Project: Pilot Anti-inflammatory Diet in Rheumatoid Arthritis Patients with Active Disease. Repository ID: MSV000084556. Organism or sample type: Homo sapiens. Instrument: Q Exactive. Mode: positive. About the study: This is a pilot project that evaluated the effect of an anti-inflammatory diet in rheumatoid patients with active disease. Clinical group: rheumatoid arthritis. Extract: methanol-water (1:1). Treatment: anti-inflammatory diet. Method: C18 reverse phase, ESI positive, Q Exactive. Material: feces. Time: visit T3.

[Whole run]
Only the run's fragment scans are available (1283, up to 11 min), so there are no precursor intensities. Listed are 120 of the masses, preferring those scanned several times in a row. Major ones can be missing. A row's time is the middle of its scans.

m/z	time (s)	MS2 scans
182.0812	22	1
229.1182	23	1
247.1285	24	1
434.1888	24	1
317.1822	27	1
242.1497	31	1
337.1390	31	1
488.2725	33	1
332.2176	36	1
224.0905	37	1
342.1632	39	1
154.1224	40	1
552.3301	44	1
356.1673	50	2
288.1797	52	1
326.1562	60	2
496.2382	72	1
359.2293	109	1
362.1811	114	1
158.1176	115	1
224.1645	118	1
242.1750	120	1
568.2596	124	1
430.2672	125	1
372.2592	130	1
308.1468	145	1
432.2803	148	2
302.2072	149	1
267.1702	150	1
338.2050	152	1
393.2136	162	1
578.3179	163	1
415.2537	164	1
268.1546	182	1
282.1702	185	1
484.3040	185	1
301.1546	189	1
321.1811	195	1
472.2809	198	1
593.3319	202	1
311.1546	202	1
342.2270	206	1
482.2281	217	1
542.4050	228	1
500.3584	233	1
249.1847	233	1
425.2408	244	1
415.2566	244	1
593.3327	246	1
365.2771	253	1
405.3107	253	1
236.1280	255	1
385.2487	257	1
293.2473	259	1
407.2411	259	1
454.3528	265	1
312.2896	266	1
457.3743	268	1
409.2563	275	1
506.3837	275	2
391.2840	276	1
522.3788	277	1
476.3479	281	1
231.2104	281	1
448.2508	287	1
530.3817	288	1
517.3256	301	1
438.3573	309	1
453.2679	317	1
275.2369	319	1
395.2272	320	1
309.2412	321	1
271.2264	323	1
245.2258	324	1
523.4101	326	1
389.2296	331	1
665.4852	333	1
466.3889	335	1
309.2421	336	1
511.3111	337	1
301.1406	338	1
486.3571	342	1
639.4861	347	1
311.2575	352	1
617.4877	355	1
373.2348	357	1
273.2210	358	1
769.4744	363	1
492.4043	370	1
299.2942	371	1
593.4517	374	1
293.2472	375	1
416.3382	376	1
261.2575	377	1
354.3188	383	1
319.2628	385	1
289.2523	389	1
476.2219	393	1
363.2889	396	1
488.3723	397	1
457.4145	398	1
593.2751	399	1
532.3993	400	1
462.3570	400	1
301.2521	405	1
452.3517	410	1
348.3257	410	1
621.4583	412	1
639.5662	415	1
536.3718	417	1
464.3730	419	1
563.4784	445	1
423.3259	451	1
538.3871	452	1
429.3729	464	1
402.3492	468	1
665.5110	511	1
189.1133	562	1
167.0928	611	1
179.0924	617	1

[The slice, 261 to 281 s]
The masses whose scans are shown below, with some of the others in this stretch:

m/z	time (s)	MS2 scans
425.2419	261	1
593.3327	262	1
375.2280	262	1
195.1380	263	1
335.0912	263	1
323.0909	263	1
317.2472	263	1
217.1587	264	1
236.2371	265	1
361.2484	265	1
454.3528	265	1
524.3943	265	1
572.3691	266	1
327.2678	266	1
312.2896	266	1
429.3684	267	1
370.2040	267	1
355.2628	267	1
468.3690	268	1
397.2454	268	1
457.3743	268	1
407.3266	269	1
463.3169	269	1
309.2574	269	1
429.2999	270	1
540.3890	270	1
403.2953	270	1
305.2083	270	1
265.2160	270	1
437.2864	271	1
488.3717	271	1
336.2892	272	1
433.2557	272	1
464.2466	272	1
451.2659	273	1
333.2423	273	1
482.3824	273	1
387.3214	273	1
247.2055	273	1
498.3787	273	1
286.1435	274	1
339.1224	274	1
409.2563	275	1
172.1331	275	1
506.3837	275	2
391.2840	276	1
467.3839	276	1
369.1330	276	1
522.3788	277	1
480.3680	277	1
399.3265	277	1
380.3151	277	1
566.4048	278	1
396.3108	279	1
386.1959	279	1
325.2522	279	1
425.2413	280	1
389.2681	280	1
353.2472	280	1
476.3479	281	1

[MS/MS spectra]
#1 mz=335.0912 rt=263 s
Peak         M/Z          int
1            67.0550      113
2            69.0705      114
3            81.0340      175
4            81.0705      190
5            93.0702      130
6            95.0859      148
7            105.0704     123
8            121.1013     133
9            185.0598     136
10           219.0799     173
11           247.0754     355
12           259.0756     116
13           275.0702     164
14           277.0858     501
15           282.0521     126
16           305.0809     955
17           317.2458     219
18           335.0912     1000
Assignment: Ion formula C20H15O5+; adduct and structure open. Another ion of the same compound would help confirm this.
Peaks: 67.0550 = C5H7+; 81.0340 = C5H5O+; 105.0704 = C8H9+; 185.0598 = C12H9O2+; 219.0799 = C16H11O+; 247.0754 = C17H11O2+ loss of C3H4O3; 259.0756 = C18H11O2+ loss of C2H4O3; 275.0702 = C18H11O3+ loss of C2H4O2; 277.0858 = C18H13O3+ loss of C2H2O2; 282.0521 = C16H10O5+•; 305.0809 = C19H13O4+ loss of CH2O; 335.0912 = C20H15O5+ precursor

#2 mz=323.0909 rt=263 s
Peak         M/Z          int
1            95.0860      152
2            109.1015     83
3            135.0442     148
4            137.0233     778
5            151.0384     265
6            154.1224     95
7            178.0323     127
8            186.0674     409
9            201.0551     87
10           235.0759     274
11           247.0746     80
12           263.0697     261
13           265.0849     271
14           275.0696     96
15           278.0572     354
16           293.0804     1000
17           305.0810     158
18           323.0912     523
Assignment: Ion formula C19H15O5+; adduct and structure open.
Peaks: 135.0442 = C8H7O2+; 137.0233 = C7H5O3+; 151.0384 = C8H7O3+; 186.0674 = C12H10O2+•; 201.0551 = C12H9O3+; 235.0759 = C16H11O2+ loss of C3H4O3; 263.0697 = C17H11O3+ loss of C2H4O2; 275.0696 = C18H11O3+ loss of CH4O2; 278.0572 = C17H10O4+•; 293.0804 = C18H13O4+ loss of CH2O; 305.0810 = C19H13O4+ loss of H2O; 323.0912 = C19H15O5+ precursor

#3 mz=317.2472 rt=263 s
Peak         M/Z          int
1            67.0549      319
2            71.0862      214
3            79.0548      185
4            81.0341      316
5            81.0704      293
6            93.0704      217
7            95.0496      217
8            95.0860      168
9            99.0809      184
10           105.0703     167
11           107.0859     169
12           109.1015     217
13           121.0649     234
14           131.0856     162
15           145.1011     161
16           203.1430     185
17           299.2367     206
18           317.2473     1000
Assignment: Ion formula C21H33O2+; adduct and structure open.
Peaks: 67.0549 = C5H7+; 71.0862 = C5H11+; 79.0548 = C6H7+; 81.0341 = C5H5O+; 81.0704 = C6H9+; 93.0704 = C7H9+; 95.0496 = C6H7O+; 95.0860 = C7H11+; 99.0809 = C6H11O+; 105.0703 = C8H9+; 107.0859 = C8H11+; 109.1015 = C8H13+; 121.0649 = C8H9O+; 131.0856 = C10H11+; 145.1011 = C11H13+; 203.1430 = C14H19O+; 299.2367 = C21H31O+ loss of H2O; 317.2473 = C21H33O2+ precursor

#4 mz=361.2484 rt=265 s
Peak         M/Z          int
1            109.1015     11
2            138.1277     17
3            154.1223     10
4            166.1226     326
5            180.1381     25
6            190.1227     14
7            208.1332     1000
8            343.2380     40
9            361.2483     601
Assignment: Ion formula probably C21H33N2O3+.
Peaks: 166.1226 = C10H16NO+; 208.1332 = C12H18NO2+; 343.2380 = C21H31N2O2+ loss of H2O; 361.2483 = C21H33N2O3+ precursor

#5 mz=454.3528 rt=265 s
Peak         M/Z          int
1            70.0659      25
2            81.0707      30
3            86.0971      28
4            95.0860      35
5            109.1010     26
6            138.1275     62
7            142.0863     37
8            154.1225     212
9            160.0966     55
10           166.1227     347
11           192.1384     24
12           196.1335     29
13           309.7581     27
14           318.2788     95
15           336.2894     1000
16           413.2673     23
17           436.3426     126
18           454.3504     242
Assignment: Best formula C26H47NO5 as [M+H]+; not identified further.
Peaks: 138.1275 = C9H16N+; 154.1225 = C9H16NO+; 160.0966 = C7H14NO3+; 166.1227 = C10H16NO+; 318.2788 = C21H36NO+; 336.2894 = C21H38NO2+; 436.3426 = C26H46NO4+ loss of H2O; 454.3504 = C26H48NO5+ precursor

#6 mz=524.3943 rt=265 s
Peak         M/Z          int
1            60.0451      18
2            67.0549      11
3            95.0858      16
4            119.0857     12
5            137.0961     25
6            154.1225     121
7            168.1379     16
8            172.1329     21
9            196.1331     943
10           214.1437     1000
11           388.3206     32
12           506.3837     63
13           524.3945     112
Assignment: Ion formula C30H54NO6+; adduct and structure open.
Peaks: 154.1225 = C9H16NO+; 196.1331 = C11H18NO2+; 214.1437 = C11H20NO3+; 506.3837 = C30H52NO5+ loss of H2O; 524.3945 = C30H54NO6+ precursor

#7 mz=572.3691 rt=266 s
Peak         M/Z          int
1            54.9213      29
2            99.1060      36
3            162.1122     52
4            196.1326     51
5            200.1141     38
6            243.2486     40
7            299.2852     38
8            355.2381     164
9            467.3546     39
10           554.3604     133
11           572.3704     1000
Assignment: Ion formula probably C32H50N3O6+.
Peaks: 162.1122 = C7H16NO3+; 196.1326 = C11H18NO2+; 355.2381 = C22H31N2O2+; 554.3604 = C32H48N3O5+ loss of H2O; 572.3704 = C32H50N3O6+ precursor

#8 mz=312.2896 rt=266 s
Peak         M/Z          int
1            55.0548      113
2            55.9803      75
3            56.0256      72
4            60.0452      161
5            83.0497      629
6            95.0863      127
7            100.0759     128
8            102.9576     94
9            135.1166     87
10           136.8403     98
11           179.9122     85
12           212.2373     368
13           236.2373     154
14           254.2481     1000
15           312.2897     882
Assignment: Ion formula C19H38NO2+; adduct and structure open.
Peaks: 55.0548 = C4H7+; 60.0452 = C2H6NO+; 83.0497 = C5H7O+; 95.0863 = C7H11+; 100.0759 = C5H10NO+; 135.1166 = C10H15+; 212.2373 = C14H30N+; 236.2373 = C16H30N+ loss of C3H8O2; 254.2481 = C16H32NO+ loss of C3H6O; 312.2897 = C19H38NO2+ precursor

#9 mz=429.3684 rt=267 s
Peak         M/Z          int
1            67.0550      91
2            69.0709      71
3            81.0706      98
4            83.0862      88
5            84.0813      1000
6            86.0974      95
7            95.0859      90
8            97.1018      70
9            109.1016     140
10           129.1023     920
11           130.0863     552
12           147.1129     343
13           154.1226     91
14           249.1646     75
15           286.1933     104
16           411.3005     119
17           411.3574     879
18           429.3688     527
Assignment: Ion C24H49N2O4+, likely [M+H]+ of C24H48N2O4; structure open.
Candidates for C24H48N2O4 [M+H]+, with the chance of each: 24% 6-amino-2-(12-hydroxyoctadecanoylamino)hexanoic acid, CCCCCCC(O)CCCCCCCCCCC(=O)NC(CCCCN)C(=O)O; 5% CCCCCCCCCCCCCCCC(O)CC(=O)NC(CCCCN)C(=O)O (in silico); 71% none of these
Peaks: 67.0550 = C5H7+; 69.0709 = C5H9+; 81.0706 = C6H9+; 83.0862 = C6H11+; 84.0813 = C5H10N+; 86.0974 = C5H12N+; 95.0859 = C7H11+; 97.1018 = C7H13+; 109.1016 = C8H13+; 129.1023 = C6H13N2O+; 130.0863 = C6H12NO2+; 147.1129 = C6H15N2O2+; 154.1226 = C9H16NO+; 411.3574 = C24H47N2O3+ loss of H2O; 429.3688 = C24H49N2O4+ precursor

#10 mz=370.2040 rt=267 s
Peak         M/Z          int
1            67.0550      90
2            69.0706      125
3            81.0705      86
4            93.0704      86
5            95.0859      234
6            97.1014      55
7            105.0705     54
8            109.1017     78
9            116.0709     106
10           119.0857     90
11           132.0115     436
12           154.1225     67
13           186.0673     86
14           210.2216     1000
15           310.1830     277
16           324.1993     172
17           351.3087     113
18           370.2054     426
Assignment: Ion formula probably C19H32NO4S+.
Peaks: 67.0550 = C5H7+; 69.0706 = C5H9+; 81.0705 = C6H9+; 93.0704 = C7H9+; 95.0859 = C7H11+; 97.1014 = C7H13+; 105.0705 = C8H9+; 109.1017 = C8H13+; 116.0709 = C5H10NO2+; 119.0857 = C9H11+; 132.0115 = C4H6NO2S+; 154.1225 = C9H16NO+; 210.2216 = C14H28N+; 310.1830 = C17H28NO2S+ loss of C2H4O2; 324.1993 = C18H30NO2S+ loss of CH2O2; 370.2054 = C19H32NO4S+ precursor

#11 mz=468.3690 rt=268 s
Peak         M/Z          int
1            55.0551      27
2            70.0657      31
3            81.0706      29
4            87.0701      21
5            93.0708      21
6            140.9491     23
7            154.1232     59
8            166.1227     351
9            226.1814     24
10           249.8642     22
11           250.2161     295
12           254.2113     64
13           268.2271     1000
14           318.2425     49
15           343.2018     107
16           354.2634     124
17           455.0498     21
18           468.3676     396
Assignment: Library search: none. Formula candidates: C27H50NO5+ 0.67. Under C27H50NO5+: fragment formulas: 354.2634 C20H36NO4+, 268.2271 C16H30NO2+, 254.2113 C15H28NO2+, 250.2161 C16H28NO+, 166.1227 C10H16NO+, 154.1232 C9H16NO+.

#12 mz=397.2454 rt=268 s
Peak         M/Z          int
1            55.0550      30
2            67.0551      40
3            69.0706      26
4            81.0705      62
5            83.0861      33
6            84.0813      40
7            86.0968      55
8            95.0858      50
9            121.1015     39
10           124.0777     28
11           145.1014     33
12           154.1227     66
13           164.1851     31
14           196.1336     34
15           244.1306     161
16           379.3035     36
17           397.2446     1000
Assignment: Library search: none. Formula: undetermined. By mass alone: 154.1227 C9H16NO+, 145.1014 C11H13+, 121.1015 C9H13+, 95.0858 C7H11+, 86.0968 C5H12N+, 84.0813 C5H10N+, 83.0861 C6H11+, 81.0705 C6H9+, 69.0706 C5H9+. Often a marker: 86.0968 (leucine or isoleucine immonium), 84.0813 (lysine or pipecolate immonium); isomers are possible.

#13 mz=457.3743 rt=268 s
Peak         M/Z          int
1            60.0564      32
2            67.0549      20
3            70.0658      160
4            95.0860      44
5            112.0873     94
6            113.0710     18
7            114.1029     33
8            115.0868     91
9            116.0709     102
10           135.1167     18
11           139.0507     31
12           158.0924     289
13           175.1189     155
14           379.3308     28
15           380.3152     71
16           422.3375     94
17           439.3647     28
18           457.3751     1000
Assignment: Level 3: related to the [M+H]+ ion of 3-hydroxyhexadecanoyl arginine, CCCCCCCCCCCCCC(O)CC(=O)NC(CCCNC(=N)N)C(=O)O, with +C2H4 (+28.0313 Da). So [M+H]+ of C24H48N4O4. Most simply C2H4 more (chain two carbons longer, or two methyls), position undetermined. The formula is firmer than the structure.
Peaks: 70.0658 = C4H8N+; 112.0873 = C5H10N3+; 113.0710 = C5H9N2O+; 114.1029 = C5H12N3+; 115.0868 = C5H11N2O+; 116.0709 = C5H10NO2+; 135.1167 = C10H15+; 158.0924 = C6H12N3O2+; 175.1189 = C6H15N4O2+; 422.3375 = C24H44N3O3+ loss of H2O + NH3; 439.3647 = C24H47N4O3+ loss of H2O; 457.3751 = C24H49N4O4+ precursor

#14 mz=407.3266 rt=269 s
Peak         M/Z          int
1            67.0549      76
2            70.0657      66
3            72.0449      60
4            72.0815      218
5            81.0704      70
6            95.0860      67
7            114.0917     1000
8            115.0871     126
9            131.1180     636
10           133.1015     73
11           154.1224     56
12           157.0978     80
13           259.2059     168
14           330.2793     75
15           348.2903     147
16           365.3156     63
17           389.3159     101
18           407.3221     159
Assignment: Ion C24H43N2O3+, likely [M+H]+ of C24H42N2O3; structure open.
Peaks: 67.0549 = C5H7+; 70.0657 = C4H8N+; 72.0449 = C3H6NO+; 72.0815 = C4H10N+; 81.0704 = C6H9+; 95.0860 = C7H11+; 114.0917 = C6H12NO+; 115.0871 = C5H11N2O+; 131.1180 = C6H15N2O+; 133.1015 = C10H13+; 154.1224 = C9H16NO+; 157.0978 = C7H13N2O2+; 259.2059 = C18H27O+; 330.2793 = C22H36NO+ loss of C2H7NO2; 348.2903 = C22H38NO2+ loss of C2H5NO; 365.3156 = C22H41N2O2+ loss of C2H2O; 389.3159 = C24H41N2O2+ loss of H2O

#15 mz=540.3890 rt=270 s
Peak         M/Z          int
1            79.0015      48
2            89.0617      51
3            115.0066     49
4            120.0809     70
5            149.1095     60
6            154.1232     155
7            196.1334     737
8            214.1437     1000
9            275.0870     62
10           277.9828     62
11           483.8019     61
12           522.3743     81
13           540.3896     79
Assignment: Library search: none. Formula: undetermined. By mass alone: 154.1232 C9H16NO+, 120.0809 C8H10N+.

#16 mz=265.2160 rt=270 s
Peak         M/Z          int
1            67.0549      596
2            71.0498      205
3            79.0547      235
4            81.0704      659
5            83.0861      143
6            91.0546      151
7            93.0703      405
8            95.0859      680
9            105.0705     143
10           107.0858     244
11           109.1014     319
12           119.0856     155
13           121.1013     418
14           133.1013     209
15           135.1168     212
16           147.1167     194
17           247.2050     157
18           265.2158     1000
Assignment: Ion formula C17H29O2+; adduct and structure open. Class: Fatty Acyls.
Peaks: 67.0549 = C5H7+; 71.0498 = C4H7O+; 79.0547 = C6H7+; 81.0704 = C6H9+; 83.0861 = C6H11+; 91.0546 = C7H7+; 93.0703 = C7H9+; 95.0859 = C7H11+; 105.0705 = C8H9+; 107.0858 = C8H11+; 109.1014 = C8H13+; 119.0856 = C9H11+; 121.1013 = C9H13+; 133.1013 = C10H13+; 135.1168 = C10H15+; 147.1167 = C11H15+; 247.2050 = C17H27O+ loss of H2O; 265.2158 = C17H29O2+ precursor

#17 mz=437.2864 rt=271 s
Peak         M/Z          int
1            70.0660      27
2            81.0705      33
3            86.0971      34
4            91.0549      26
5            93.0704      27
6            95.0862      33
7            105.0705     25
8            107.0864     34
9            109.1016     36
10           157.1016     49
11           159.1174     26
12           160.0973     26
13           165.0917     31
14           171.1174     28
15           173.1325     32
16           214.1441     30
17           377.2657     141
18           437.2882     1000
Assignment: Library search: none. Formula: undetermined. Losses from the precursor: C2H4O2 to 377.2657. By mass alone: 173.1325 C13H17+, 171.1174 C13H15+, 165.0917 C10H13O2+, 160.0973 C7H14NO3+, 159.1174 C12H15+, 157.1016 C12H13+, 109.1016 C8H13+, 105.0705 C8H9+, 95.0862 C7H11+, 93.0704 C7H9+, 91.0549 C7H7+, 86.0971 C5H12N+, 81.0705 C6H9+. Often a marker: 91.0549 (benzyl or tropylium), 86.0971 (leucine or isoleucine immonium); isomers are possible.

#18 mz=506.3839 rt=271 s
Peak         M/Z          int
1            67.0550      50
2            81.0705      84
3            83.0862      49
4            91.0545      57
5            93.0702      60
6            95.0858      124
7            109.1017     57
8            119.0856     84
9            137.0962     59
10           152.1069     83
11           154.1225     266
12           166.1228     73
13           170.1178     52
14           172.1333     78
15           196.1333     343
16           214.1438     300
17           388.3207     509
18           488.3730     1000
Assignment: Ion C30H52NO5+, likely [M+H]+ of C30H51NO5; structure open.
Peaks: 67.0550 = C5H7+; 81.0705 = C6H9+; 83.0862 = C6H11+; 91.0545 = C7H7+; 93.0702 = C7H9+; 95.0858 = C7H11+; 109.1017 = C8H13+; 119.0856 = C9H11+; 137.0962 = C9H13O+; 152.1069 = C9H14NO+; 154.1225 = C9H16NO+; 166.1228 = C10H16NO+; 170.1178 = C9H16NO2+; 172.1333 = C9H18NO2+; 196.1333 = C11H18NO2+; 214.1438 = C11H20NO3+; 388.3207 = C25H42NO2+; 488.3730 = C30H50NO4+ loss of H2O

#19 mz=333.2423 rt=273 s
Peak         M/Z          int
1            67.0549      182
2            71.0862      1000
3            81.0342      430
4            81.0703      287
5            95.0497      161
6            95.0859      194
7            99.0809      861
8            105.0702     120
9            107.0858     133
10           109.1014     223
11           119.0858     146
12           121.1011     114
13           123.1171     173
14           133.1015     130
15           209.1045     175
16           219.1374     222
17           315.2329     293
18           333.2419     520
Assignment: Ion formula C21H33O3+; adduct and structure open.
Peaks: 67.0549 = C5H7+; 71.0862 = C5H11+; 81.0342 = C5H5O+; 81.0703 = C6H9+; 95.0497 = C6H7O+; 95.0859 = C7H11+; 99.0809 = C6H11O+; 105.0702 = C8H9+; 107.0858 = C8H11+; 109.1014 = C8H13+; 119.0858 = C9H11+; 121.1011 = C9H13+; 123.1171 = C9H15+; 133.1015 = C10H13+; 219.1374 = C14H19O2+; 315.2329 = C21H31O2+ loss of H2O; 333.2419 = C21H33O3+ precursor

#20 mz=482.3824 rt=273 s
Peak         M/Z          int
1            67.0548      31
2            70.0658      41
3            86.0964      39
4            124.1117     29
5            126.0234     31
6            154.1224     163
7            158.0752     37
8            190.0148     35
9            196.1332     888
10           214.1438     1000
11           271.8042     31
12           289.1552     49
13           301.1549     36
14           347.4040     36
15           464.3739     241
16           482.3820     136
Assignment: Best formula C28H51NO5 as [M+H]+; not identified further.
Peaks: 70.0658 = C4H8N+; 154.1224 = C9H16NO+; 196.1332 = C11H18NO2+; 214.1438 = C11H20NO3+; 464.3739 = C28H50NO4+ loss of H2O; 482.3820 = C28H52NO5+ precursor

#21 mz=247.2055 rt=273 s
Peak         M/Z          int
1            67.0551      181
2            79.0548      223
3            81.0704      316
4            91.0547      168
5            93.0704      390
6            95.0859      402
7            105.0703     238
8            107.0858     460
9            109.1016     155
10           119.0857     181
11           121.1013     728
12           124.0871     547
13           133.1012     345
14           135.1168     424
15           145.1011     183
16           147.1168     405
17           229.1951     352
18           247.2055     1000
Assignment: Ion formula C17H27O+; adduct and structure open.
Peaks: 67.0551 = C5H7+; 79.0548 = C6H7+; 81.0704 = C6H9+; 91.0547 = C7H7+; 93.0704 = C7H9+; 95.0859 = C7H11+; 105.0703 = C8H9+; 107.0858 = C8H11+; 109.1016 = C8H13+; 119.0857 = C9H11+; 121.1013 = C9H13+; 133.1012 = C10H13+; 135.1168 = C10H15+; 145.1011 = C11H13+; 147.1168 = C11H15+; 229.1951 = C17H25+ loss of H2O; 247.2055 = C17H27O+ precursor

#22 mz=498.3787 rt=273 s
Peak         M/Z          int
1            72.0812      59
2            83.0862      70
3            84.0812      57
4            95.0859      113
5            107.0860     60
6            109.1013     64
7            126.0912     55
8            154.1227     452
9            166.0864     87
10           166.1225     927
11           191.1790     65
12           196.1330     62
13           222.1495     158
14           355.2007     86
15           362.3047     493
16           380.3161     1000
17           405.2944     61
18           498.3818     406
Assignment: Ion formula probably C28H52NO6+.
Candidates, with the chance of each: 10% tris(3-carboxybutyl)-[(E)-tridec-4-enyl]azanium, CCCCCCCCC=CCCC[N+](CCC(C)C(=O)[O-])(CCC(C)C(=O)O)CCC(C)C(=O)O as [M+H]+; 4% tris(4-carboxybutyl)-tridec-12-enylazanium, C=CCCCCCCCCCCC[N+](CCCCC(=O)[O-])(CCCCC(=O)O)CCCCC(=O)O as [M]+; 86% none of these
Peaks: 72.0812 = C4H10N+; 83.0862 = C6H11+; 84.0812 = C5H10N+; 95.0859 = C7H11+; 107.0860 = C8H11+; 109.1013 = C8H13+; 126.0912 = C7H12NO+; 154.1227 = C9H16NO+; 166.0864 = C9H12NO2+; 166.1225 = C10H16NO+; 191.1790 = C14H23+; 196.1330 = C11H18NO2+; 222.1495 = C13H20NO2+; 362.3047 = C23H40NO2+; 380.3161 = C23H42NO3+; 498.3818 = C28H52NO6+ precursor

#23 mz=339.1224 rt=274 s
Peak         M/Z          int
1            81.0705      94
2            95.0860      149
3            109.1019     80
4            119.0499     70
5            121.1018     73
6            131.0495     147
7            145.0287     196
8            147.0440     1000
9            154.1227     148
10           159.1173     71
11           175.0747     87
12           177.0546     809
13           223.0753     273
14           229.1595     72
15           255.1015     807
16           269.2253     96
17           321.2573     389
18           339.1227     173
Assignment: Demethoxycurcumin, COc1cc(C=CC(=O)CC(=O)C=Cc2ccc(O)cc2)ccc1O; C20H18O5, [M+H]+. No standard was run.
Candidates for C20H18O5 [M+H]+, with the chance of each: 93% Demethoxycurcumin, COc1cc(C=CC(=O)CC(=O)C=Cc2ccc(O)cc2)ccc1O; 7% none of these
Peaks: 81.0705 = C6H9+; 95.0860 = C7H11+; 109.1019 = C8H13+; 119.0499 = C8H7O+; 121.1018 = C9H13+; 131.0495 = C9H7O+; 145.0287 = C9H5O2+; 147.0440 = C9H7O2+ coumaroyl acylium; 159.1173 = C12H15+; 175.0747 = C11H11O2+; 177.0546 = C10H9O3+ feruloyl acylium; 223.0753 = C15H11O2+; 255.1015 = C16H15O3+ loss of C4H4O2; 339.1227 = C20H19O5+ precursor

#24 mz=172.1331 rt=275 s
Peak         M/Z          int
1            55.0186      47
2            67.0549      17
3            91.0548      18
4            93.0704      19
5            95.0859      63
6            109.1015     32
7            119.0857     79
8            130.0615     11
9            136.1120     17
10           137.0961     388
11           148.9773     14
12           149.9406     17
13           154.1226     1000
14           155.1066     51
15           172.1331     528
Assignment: [M+H]+ of gabapentin (C9H17NO2); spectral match. NCC1(CC(=O)O)CCCCC1 Isomers are not excluded.
Peaks: 55.0186 = C3H3O+; 67.0549 = C5H7+; 91.0548 = C7H7+; 93.0704 = C7H9+; 95.0859 = C7H11+ loss of C2H7NO2; 109.1015 = C8H13+ loss of CH5NO2; 119.0857 = C9H11+ loss of 2 H2O + NH3; 136.1120 = C9H14N+ loss of 2 H2O; 137.0961 = C9H13O+ loss of H2O + NH3; 154.1226 = C9H16NO+ loss of H2O; 155.1066 = C9H15O2+ loss of NH3; 172.1331 = C9H18NO2+ precursor

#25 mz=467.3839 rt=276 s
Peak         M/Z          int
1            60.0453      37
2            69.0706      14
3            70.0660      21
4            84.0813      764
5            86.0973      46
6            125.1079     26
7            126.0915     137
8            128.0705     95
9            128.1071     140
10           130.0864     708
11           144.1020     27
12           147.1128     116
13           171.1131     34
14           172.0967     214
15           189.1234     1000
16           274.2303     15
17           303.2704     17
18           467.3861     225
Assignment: Ion formula C27H51N2O4+; adduct and structure open. Class: Carboxylic acids and derivatives.
Peaks: 84.0813 = C5H10N+; 86.0973 = C5H12N+; 126.0915 = C7H12NO+; 128.0705 = C6H10NO2+; 128.1071 = C7H14NO+; 130.0864 = C6H12NO2+; 147.1128 = C6H15N2O2+; 172.0967 = C8H14NO3+; 189.1234 = C8H17N2O3+; 467.3861 = C27H51N2O4+ precursor

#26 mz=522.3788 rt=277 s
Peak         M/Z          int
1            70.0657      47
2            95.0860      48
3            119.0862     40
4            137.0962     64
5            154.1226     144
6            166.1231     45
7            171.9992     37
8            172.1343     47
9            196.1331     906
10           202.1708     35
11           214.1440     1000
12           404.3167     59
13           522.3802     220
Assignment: Level 4: C30H52NO6+.
Peaks: 70.0657 = C4H8N+; 95.0860 = C7H11+; 119.0862 = C9H11+; 137.0962 = C9H13O+; 154.1226 = C9H16NO+; 166.1231 = C10H16NO+; 172.1343 = C9H18NO2+; 196.1331 = C11H18NO2+; 214.1440 = C11H20NO3+; 404.3167 = C25H42NO3+; 522.3802 = C30H52NO6+ precursor

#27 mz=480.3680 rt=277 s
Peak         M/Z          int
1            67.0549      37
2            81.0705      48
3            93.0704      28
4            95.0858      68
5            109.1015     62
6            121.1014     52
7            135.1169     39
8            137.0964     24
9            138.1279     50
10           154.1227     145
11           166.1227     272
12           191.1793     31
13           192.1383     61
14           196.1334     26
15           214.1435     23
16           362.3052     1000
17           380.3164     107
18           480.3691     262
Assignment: Ion formula C28H50NO5+; adduct and structure open.
Peaks: 81.0705 = C6H9+; 95.0858 = C7H11+; 109.1015 = C8H13+; 121.1014 = C9H13+; 138.1279 = C9H16N+; 154.1227 = C9H16NO+; 166.1227 = C10H16NO+; 192.1383 = C12H18NO+; 362.3052 = C23H40NO2+; 380.3164 = C23H42NO3+; 480.3691 = C28H50NO5+ precursor

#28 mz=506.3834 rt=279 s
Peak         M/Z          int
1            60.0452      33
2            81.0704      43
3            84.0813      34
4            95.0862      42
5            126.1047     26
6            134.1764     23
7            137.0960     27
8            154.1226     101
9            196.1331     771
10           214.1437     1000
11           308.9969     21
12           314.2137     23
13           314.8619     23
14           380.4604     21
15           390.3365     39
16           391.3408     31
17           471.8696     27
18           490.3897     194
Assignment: Ion formula probably C30H52NO5+.
Candidates, with the chance of each: 8% CC(CCC(=O)NCCCCCC(=O)O)C1CCC2C3C(O)CC4CC(O)CCC4(C)C3CCC12C as [M+H]+; 6% leucinodeoxycholic acid, CC(C)CC(NC(=O)CCC(C)C1CCC2C3CCC4CC(O)CCC4(C)C3CC(O)C12C)C(=O)O as [M+H]+; 5% Asiatic Acid, CC1CCC2(C(=O)O)CCC3(C)C(=CCC4C5(C)CC(O)C(O)C(C)(CO)C5CCC43C)C2C1C as [M+NH4]+; 5% COC(=O)C(NC(=O)CCC(C)C1CCC2C3C(O)CC4CC(O)CCC4(C)C3CCC12C)C(C)C as [M+H]+; 76% none of these
Peaks: 81.0704 = C6H9+; 95.0862 = C7H11+; 154.1226 = C9H16NO+; 196.1331 = C11H18NO2+; 214.1437 = C11H20NO3+

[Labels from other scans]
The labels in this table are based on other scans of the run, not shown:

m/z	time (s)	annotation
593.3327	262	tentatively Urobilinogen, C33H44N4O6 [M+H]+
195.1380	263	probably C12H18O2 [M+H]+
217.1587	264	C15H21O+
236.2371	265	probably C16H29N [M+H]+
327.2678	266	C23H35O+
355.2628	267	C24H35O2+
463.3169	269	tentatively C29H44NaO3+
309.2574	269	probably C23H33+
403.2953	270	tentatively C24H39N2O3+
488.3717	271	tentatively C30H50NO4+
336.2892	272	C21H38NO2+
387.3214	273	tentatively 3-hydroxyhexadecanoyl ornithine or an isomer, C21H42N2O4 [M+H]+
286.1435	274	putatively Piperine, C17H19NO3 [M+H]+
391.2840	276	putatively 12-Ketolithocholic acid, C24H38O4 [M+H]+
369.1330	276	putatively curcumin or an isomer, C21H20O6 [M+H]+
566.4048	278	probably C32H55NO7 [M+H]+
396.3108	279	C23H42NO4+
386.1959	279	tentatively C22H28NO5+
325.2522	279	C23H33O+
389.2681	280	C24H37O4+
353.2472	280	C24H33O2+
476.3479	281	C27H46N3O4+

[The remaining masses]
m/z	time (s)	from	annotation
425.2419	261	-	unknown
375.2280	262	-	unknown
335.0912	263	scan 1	probably C20H15O5+
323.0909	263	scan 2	C19H15O5+
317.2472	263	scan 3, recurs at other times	C21H33O2+ (perhaps background, or a peak's tail)
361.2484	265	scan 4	tentatively C21H33N2O3+
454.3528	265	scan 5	probably C26H47NO5 [M+H]+
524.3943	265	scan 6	C30H54NO6+
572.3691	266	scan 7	tentatively C32H50N3O6+
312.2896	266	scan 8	C19H38NO2+
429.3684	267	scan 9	probably C24H48N2O4 [M+H]+
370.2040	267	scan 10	tentatively C19H32NO4S+
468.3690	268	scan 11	unknown
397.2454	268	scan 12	unknown
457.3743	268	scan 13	probably C24H48N4O4 [M+H]+
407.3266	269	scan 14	probably C24H42N2O3 [M+H]+
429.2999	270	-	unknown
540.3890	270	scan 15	unknown
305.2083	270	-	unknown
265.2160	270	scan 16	C17H29O2+
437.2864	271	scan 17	unknown
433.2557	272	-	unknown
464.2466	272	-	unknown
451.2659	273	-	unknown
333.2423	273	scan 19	C21H33O3+
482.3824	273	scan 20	probably C28H51NO5 [M+H]+
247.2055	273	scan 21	C17H27O+
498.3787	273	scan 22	tentatively C28H52NO6+
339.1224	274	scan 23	Demethoxycurcumin, C20H18O5 [M+H]+
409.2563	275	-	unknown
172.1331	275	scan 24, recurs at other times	putatively gabapentin, C9H17NO2 [M+H]+ (perhaps background, or a peak's tail)
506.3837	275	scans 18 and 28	probably C30H51NO5 [M+H]+
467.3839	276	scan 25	C27H51N2O4+
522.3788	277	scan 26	C30H52NO6+
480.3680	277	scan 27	C28H50NO5+
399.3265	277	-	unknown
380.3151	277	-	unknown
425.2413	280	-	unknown